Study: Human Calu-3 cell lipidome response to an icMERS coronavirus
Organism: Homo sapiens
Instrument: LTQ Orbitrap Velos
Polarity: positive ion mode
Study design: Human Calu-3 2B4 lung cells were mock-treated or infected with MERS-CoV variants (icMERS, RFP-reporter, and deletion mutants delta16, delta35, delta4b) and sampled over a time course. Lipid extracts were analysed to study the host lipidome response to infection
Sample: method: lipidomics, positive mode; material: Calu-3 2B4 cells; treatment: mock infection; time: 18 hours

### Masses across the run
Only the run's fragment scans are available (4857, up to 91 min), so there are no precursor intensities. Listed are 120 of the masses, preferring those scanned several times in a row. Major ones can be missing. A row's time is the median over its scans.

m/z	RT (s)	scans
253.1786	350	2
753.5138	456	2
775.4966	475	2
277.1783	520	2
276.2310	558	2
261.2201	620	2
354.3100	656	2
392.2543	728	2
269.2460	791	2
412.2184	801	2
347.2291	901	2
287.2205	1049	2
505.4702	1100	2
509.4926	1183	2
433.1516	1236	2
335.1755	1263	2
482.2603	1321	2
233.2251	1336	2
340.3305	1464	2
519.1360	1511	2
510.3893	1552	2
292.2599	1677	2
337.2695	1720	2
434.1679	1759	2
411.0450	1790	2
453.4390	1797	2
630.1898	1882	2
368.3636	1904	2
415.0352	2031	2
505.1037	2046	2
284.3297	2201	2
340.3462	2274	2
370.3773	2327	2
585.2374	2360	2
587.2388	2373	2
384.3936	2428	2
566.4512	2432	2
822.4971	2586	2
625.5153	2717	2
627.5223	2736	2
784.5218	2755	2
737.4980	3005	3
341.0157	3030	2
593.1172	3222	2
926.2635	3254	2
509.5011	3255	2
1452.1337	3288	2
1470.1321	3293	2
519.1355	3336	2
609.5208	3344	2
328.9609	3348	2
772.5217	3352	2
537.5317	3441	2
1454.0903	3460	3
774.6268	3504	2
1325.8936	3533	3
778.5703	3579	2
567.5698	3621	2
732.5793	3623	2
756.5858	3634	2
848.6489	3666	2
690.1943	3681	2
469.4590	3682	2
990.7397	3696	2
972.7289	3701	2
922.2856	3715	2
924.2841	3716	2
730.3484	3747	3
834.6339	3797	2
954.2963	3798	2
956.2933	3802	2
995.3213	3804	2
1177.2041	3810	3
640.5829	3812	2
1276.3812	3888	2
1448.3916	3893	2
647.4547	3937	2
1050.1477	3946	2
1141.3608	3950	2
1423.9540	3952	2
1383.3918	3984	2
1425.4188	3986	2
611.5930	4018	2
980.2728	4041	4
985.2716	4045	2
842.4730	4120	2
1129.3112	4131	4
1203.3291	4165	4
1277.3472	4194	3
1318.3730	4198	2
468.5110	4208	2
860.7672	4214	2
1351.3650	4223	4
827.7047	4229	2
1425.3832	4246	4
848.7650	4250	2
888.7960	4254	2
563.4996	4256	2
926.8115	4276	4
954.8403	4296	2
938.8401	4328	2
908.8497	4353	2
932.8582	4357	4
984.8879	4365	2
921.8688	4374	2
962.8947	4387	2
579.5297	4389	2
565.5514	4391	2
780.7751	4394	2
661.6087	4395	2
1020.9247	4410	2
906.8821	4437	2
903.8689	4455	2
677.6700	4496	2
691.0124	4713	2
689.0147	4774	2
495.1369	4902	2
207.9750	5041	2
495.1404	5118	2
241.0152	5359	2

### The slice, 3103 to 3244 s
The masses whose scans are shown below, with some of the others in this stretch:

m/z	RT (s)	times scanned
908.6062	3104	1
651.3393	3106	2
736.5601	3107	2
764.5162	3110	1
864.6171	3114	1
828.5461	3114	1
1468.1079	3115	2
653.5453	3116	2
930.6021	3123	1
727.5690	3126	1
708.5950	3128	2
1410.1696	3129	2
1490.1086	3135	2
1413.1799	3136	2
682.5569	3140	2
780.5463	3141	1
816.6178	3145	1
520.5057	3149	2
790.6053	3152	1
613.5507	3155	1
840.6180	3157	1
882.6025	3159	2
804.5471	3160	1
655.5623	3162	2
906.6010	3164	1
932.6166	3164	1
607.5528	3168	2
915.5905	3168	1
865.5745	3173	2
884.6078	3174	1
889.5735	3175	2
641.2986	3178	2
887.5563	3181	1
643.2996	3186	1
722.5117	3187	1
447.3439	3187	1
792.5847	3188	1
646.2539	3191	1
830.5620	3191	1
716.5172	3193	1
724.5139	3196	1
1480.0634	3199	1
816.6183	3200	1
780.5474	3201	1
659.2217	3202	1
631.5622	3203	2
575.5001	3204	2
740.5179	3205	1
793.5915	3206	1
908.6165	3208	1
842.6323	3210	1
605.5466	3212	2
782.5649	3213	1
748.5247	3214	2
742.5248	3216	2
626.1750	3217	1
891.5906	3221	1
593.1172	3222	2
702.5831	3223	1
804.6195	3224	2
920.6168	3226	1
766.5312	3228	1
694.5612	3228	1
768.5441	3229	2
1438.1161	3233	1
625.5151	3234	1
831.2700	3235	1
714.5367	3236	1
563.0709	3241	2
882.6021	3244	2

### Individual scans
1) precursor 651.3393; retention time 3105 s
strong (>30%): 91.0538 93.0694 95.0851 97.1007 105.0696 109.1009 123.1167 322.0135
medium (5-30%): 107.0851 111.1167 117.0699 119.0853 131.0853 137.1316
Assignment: Small ions: 137.1316 C10H17+, 131.0853 C10H11+, 123.1167 C9H15+, 119.0853 C9H11+, 117.0699 C9H9+, 111.1167 C8H15+, 109.1009 C8H13+, 107.0851 C8H11+, 105.0696 C8H9+, 97.1007 C7H13+, 95.0851 C7H11+, 93.0694 C7H9+, 91.0538 C7H7+. Possible markers: 91.0538 (benzyl or tropylium). Tentative formulas, best first: C40H47N2O6+ 0.16. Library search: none.

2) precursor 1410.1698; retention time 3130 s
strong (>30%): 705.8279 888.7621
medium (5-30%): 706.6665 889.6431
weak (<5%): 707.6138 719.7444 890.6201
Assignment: Tentative composition C78H163N4O12P2+. Another ion of the same compound would help confirm this. Some main peaks are unassigned, so the spectrum may be mixed.

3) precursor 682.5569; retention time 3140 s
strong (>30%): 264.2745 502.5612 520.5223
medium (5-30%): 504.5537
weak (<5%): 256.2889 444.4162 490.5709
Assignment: Tentative composition C40H76NO7+. Some main peaks are unassigned, so the spectrum may be mixed.

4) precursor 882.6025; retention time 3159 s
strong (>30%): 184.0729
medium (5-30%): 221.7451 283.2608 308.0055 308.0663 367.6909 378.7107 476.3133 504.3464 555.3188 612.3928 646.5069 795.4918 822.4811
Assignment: Tentative composition C45H89NO13P+. Another ion of the same compound would help confirm this.
Fragment ions: 184.0729 C5H15NO4P+; 504.3464 C26H51NO6P+

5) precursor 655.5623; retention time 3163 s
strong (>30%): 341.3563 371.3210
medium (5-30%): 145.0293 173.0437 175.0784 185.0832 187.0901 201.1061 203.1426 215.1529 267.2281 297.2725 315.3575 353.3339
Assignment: The ion is C43H75O4+. A better scan would help confirm this. Some main peaks are unassigned, so the spectrum may be mixed.

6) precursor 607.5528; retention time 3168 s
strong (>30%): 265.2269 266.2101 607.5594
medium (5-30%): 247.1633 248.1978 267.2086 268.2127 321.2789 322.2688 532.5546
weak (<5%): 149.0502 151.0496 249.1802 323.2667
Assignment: Tentative composition C39H73O4+. What was isolated is the M+2 isotope of that ion.

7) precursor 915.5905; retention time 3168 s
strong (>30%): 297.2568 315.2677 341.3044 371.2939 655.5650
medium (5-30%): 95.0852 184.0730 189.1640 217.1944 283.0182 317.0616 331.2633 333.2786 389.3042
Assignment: The ion is C49H88O13P+. Likely class: Glycerophospholipids.
Fragment ions: 95.0852 C7H11+; 189.1640 C14H21+; 217.1944 C16H25+; 297.2568 C22H33+; 315.2677 C22H35O+; 317.0616 C9H18O10P+; 331.2633 C22H35O2+; 333.2786 C22H37O2+; 341.3044 C21H41O3+; 371.2939 C25H39O2+; 389.3042 C25H41O3+; 655.5650 C43H75O4+

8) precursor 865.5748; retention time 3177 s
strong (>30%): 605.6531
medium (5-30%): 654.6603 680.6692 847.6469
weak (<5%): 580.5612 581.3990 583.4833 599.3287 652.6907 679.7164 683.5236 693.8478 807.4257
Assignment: Tentative composition C45H86O13P+. Another ion of the same compound would help confirm this. Some main peaks are unassigned, so the spectrum may be mixed.

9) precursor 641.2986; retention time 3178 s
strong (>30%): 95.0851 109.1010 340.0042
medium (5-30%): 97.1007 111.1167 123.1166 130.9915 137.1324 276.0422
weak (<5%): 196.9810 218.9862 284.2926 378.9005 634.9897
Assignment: Small ions: 137.1324 C10H17+, 123.1166 C9H15+, 111.1167 C8H15+, 109.1010 C8H13+, 97.1007 C7H13+, 95.0851 C7H11+. No formula scored well. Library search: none.

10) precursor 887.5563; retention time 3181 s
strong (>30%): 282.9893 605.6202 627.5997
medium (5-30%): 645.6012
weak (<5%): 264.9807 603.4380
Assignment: Tentative composition C45H85NaO13P+. A better scan would help confirm this.

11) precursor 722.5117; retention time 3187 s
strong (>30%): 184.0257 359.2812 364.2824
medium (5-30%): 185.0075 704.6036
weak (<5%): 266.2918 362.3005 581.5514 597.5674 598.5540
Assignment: Tentative composition C41H73NO7P+. A better scan would help confirm this.
Fragment ions: 359.2812 C23H37NO2+•; 364.2824 C22H38NO3+

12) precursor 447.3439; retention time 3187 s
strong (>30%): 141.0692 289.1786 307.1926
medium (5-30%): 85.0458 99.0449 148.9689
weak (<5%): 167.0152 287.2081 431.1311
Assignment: Tentative composition C28H47O4+. A better scan would help confirm this.
Fragment ions: 141.0692 C11H9+; 289.1786 C18H25O3+

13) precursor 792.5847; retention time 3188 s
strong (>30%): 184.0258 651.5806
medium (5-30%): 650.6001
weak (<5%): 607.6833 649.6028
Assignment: Tentative composition C46H83NO7P+.

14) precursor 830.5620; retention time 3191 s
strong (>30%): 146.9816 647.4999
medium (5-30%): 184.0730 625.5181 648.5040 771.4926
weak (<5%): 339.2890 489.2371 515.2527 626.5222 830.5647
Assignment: Ion C46H82NNaO8P+, likely [M+Na]+ of C46H82NO8P; structure open.
Fragment ions: 146.9816 C2H5NaO4P+; 771.4926 C43H73NaO8P+ (C3H9N lost); 830.5647 C46H82NNaO8P+ (precursor)

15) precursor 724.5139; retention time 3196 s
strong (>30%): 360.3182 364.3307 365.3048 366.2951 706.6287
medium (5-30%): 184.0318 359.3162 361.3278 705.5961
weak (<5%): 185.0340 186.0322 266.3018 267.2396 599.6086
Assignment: Tentative composition C41H73NO7P+. What was isolated is the M+2 isotope of that ion.

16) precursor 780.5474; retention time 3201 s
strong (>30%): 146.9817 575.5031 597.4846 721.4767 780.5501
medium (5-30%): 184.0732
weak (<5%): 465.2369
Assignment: Ion C42H80NNaO8P+, likely [M+Na]+ of C42H80NO8P; structure open.
Fragment ions: 146.9817 C2H5NaO4P+; 575.5031 C37H67O4+; 721.4767 C39H71NaO8P+ (C3H9N lost); 780.5501 C42H80NNaO8P+ (precursor)

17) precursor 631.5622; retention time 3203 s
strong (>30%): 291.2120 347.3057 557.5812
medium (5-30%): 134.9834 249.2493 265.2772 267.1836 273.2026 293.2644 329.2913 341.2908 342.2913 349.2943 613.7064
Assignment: The ion is C41H75O4+. A better scan would help confirm this.

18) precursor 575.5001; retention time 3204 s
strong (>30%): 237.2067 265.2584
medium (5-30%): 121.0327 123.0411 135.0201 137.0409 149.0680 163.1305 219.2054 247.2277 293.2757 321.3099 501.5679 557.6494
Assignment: Tentative composition C37H67O4+. A better scan would help confirm this. Some main peaks are unassigned, so the spectrum may be mixed.

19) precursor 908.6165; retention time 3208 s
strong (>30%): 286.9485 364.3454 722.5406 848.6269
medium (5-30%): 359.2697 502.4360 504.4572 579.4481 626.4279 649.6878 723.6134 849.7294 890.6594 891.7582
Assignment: Tentative composition C47H91NO13P+. A better scan would help confirm this.

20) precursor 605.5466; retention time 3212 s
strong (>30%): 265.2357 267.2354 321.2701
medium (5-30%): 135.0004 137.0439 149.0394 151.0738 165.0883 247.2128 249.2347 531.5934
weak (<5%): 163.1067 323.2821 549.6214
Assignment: The ion is C39H73O4+. A better scan would help confirm this.

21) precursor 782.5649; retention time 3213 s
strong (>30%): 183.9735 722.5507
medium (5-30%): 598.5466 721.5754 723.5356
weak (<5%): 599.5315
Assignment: Tentative composition C44H81NO8P+. A better scan would help confirm this. Some main peaks are unassigned, so the spectrum may be mixed.

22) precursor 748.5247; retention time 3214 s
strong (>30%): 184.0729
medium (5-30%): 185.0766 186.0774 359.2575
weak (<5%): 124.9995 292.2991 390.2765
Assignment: The ion is C43H75NO7P+.
Fragment ions: 184.0729 C5H15NO4P+; 359.2575 C23H35O3+; 390.2765 C20H41NO4P+

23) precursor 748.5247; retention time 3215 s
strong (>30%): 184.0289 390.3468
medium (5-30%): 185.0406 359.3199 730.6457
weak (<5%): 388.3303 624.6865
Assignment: The ion is C43H75NO7P+. A better scan would help confirm this.

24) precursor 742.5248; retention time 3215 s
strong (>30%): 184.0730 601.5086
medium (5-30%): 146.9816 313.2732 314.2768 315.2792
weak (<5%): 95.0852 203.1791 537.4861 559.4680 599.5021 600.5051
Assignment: Tentative composition C41H75NO8P+. What was isolated is the M+2 isotope of that ion.

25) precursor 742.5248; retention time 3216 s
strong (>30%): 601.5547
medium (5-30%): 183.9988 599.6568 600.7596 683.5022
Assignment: Tentative composition C41H75NO8P+. What was isolated is the M+2 isotope of that ion.

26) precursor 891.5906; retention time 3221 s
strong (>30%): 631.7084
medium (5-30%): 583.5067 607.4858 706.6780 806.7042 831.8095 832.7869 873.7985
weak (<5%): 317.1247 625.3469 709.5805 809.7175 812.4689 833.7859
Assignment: Tentative composition C47H88O13P+. Another ion of the same compound would help confirm this. Some main peaks are unassigned, so the spectrum may be mixed.

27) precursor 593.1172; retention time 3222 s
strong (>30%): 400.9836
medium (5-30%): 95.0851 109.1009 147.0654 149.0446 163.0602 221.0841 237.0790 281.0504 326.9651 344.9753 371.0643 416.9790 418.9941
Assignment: Small ions: 109.1009 C8H13+, 95.0851 C7H11+. No formula scored well. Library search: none.

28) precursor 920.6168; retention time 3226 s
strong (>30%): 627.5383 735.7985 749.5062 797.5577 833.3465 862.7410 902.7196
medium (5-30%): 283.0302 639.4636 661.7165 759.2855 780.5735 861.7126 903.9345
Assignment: Tentative composition C48H91NO13P+. Some main peaks are unassigned, so the spectrum may be mixed.

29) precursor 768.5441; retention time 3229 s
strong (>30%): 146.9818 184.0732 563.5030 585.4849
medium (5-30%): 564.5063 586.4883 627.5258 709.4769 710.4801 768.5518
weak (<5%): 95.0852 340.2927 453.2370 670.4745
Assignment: Tentative composition C41H80NNaO8P+.
Fragment ions: 146.9818 C2H5NaO4P+; 563.5030 C36H67O4+; 709.4769 C38H71NaO8P+ (C3H9N lost); 768.5518 C41H80NNaO8P+ (precursor)

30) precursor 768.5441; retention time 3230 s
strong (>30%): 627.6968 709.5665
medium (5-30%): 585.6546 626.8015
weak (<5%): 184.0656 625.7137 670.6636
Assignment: Tentative composition C41H80NNaO8P+. A better scan would help confirm this.

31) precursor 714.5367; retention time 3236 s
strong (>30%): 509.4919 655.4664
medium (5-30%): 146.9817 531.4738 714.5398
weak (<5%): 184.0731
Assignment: Likely the lipid PC O-30:0 (C38H78NO7P, [M+Na]+).
Fragment ions: 146.9817 C2H5NaO4P+; 509.4919 C33H65O3+; 531.4738 C33H64NaO3+; 655.4664 C35H69NaO7P+ (C3H9N lost); 714.5398 C38H78NNaO7P+ (precursor)

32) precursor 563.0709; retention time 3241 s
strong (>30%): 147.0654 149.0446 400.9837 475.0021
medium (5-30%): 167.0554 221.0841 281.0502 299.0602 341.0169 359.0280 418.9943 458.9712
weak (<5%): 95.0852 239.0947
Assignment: Likely siloxane background ion.

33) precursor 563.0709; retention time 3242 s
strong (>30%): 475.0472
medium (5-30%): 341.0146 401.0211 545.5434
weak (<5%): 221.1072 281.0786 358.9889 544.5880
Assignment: Likely siloxane background ion. A better scan would help confirm this.

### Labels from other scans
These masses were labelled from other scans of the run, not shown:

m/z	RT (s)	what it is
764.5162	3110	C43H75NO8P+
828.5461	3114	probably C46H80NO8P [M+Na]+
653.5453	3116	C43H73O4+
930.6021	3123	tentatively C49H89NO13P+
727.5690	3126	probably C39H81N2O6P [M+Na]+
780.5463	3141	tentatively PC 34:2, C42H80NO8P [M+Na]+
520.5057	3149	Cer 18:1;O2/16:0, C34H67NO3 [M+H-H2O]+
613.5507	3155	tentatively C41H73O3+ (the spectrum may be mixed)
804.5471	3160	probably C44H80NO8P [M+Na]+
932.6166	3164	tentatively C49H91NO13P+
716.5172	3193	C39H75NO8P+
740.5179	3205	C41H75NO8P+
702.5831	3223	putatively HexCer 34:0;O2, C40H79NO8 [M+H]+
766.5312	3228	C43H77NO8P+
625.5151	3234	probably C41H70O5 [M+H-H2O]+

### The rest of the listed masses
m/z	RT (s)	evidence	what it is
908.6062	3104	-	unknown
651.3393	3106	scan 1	unknown
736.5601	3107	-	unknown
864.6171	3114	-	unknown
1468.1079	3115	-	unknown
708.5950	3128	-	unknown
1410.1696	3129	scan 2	tentatively C78H163N4O12P2+ (the spectrum may be mixed)
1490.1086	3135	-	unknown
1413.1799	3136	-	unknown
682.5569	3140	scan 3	tentatively C40H76NO7+ (the spectrum may be mixed)
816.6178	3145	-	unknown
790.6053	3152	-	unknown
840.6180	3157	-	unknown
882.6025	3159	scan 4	tentatively C45H89NO13P+
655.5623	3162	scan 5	probably C43H75O4+ (the spectrum may be mixed)
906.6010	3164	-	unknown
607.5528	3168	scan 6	perhaps an isotope peak of C39H73O4+
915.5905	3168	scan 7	C49H88O13P+
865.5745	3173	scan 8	tentatively C45H86O13P+ (the spectrum may be mixed)
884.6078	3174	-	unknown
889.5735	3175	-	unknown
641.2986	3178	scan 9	unknown
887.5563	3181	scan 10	tentatively C45H85NaO13P+
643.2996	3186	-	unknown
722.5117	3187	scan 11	tentatively C41H73NO7P+
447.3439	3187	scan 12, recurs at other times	tentatively C28H47O4+ (perhaps background, or a peak's tail)
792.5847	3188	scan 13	tentatively C46H83NO7P+
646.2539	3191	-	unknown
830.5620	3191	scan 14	probably C46H82NO8P [M+Na]+
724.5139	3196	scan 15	perhaps an isotope peak of C41H73NO7P+
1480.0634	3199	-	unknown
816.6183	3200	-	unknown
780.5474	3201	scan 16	probably C42H80NO8P [M+Na]+
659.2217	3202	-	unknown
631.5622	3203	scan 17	probably C41H75O4+
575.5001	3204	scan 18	tentatively C37H67O4+ (the spectrum may be mixed)
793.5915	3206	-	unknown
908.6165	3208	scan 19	tentatively C47H91NO13P+
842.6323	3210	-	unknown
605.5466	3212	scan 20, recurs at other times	probably C39H73O4+ (perhaps background, or a peak's tail)
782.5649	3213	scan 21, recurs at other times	tentatively C44H81NO8P+ (the spectrum may be mixed) (perhaps background, or a peak's tail)
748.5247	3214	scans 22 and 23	C43H75NO7P+
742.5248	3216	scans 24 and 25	perhaps an isotope peak of C41H75NO8P+
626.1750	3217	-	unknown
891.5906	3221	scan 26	tentatively C47H88O13P+ (the spectrum may be mixed)
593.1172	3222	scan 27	unknown
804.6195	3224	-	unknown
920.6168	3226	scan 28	tentatively C48H91NO13P+ (the spectrum may be mixed)
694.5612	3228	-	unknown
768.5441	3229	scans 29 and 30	tentatively C41H80NNaO8P+
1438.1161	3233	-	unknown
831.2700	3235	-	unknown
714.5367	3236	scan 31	likely PC O-30:0, C38H78NO7P [M+Na]+
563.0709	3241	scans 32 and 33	probably a siloxane background ion
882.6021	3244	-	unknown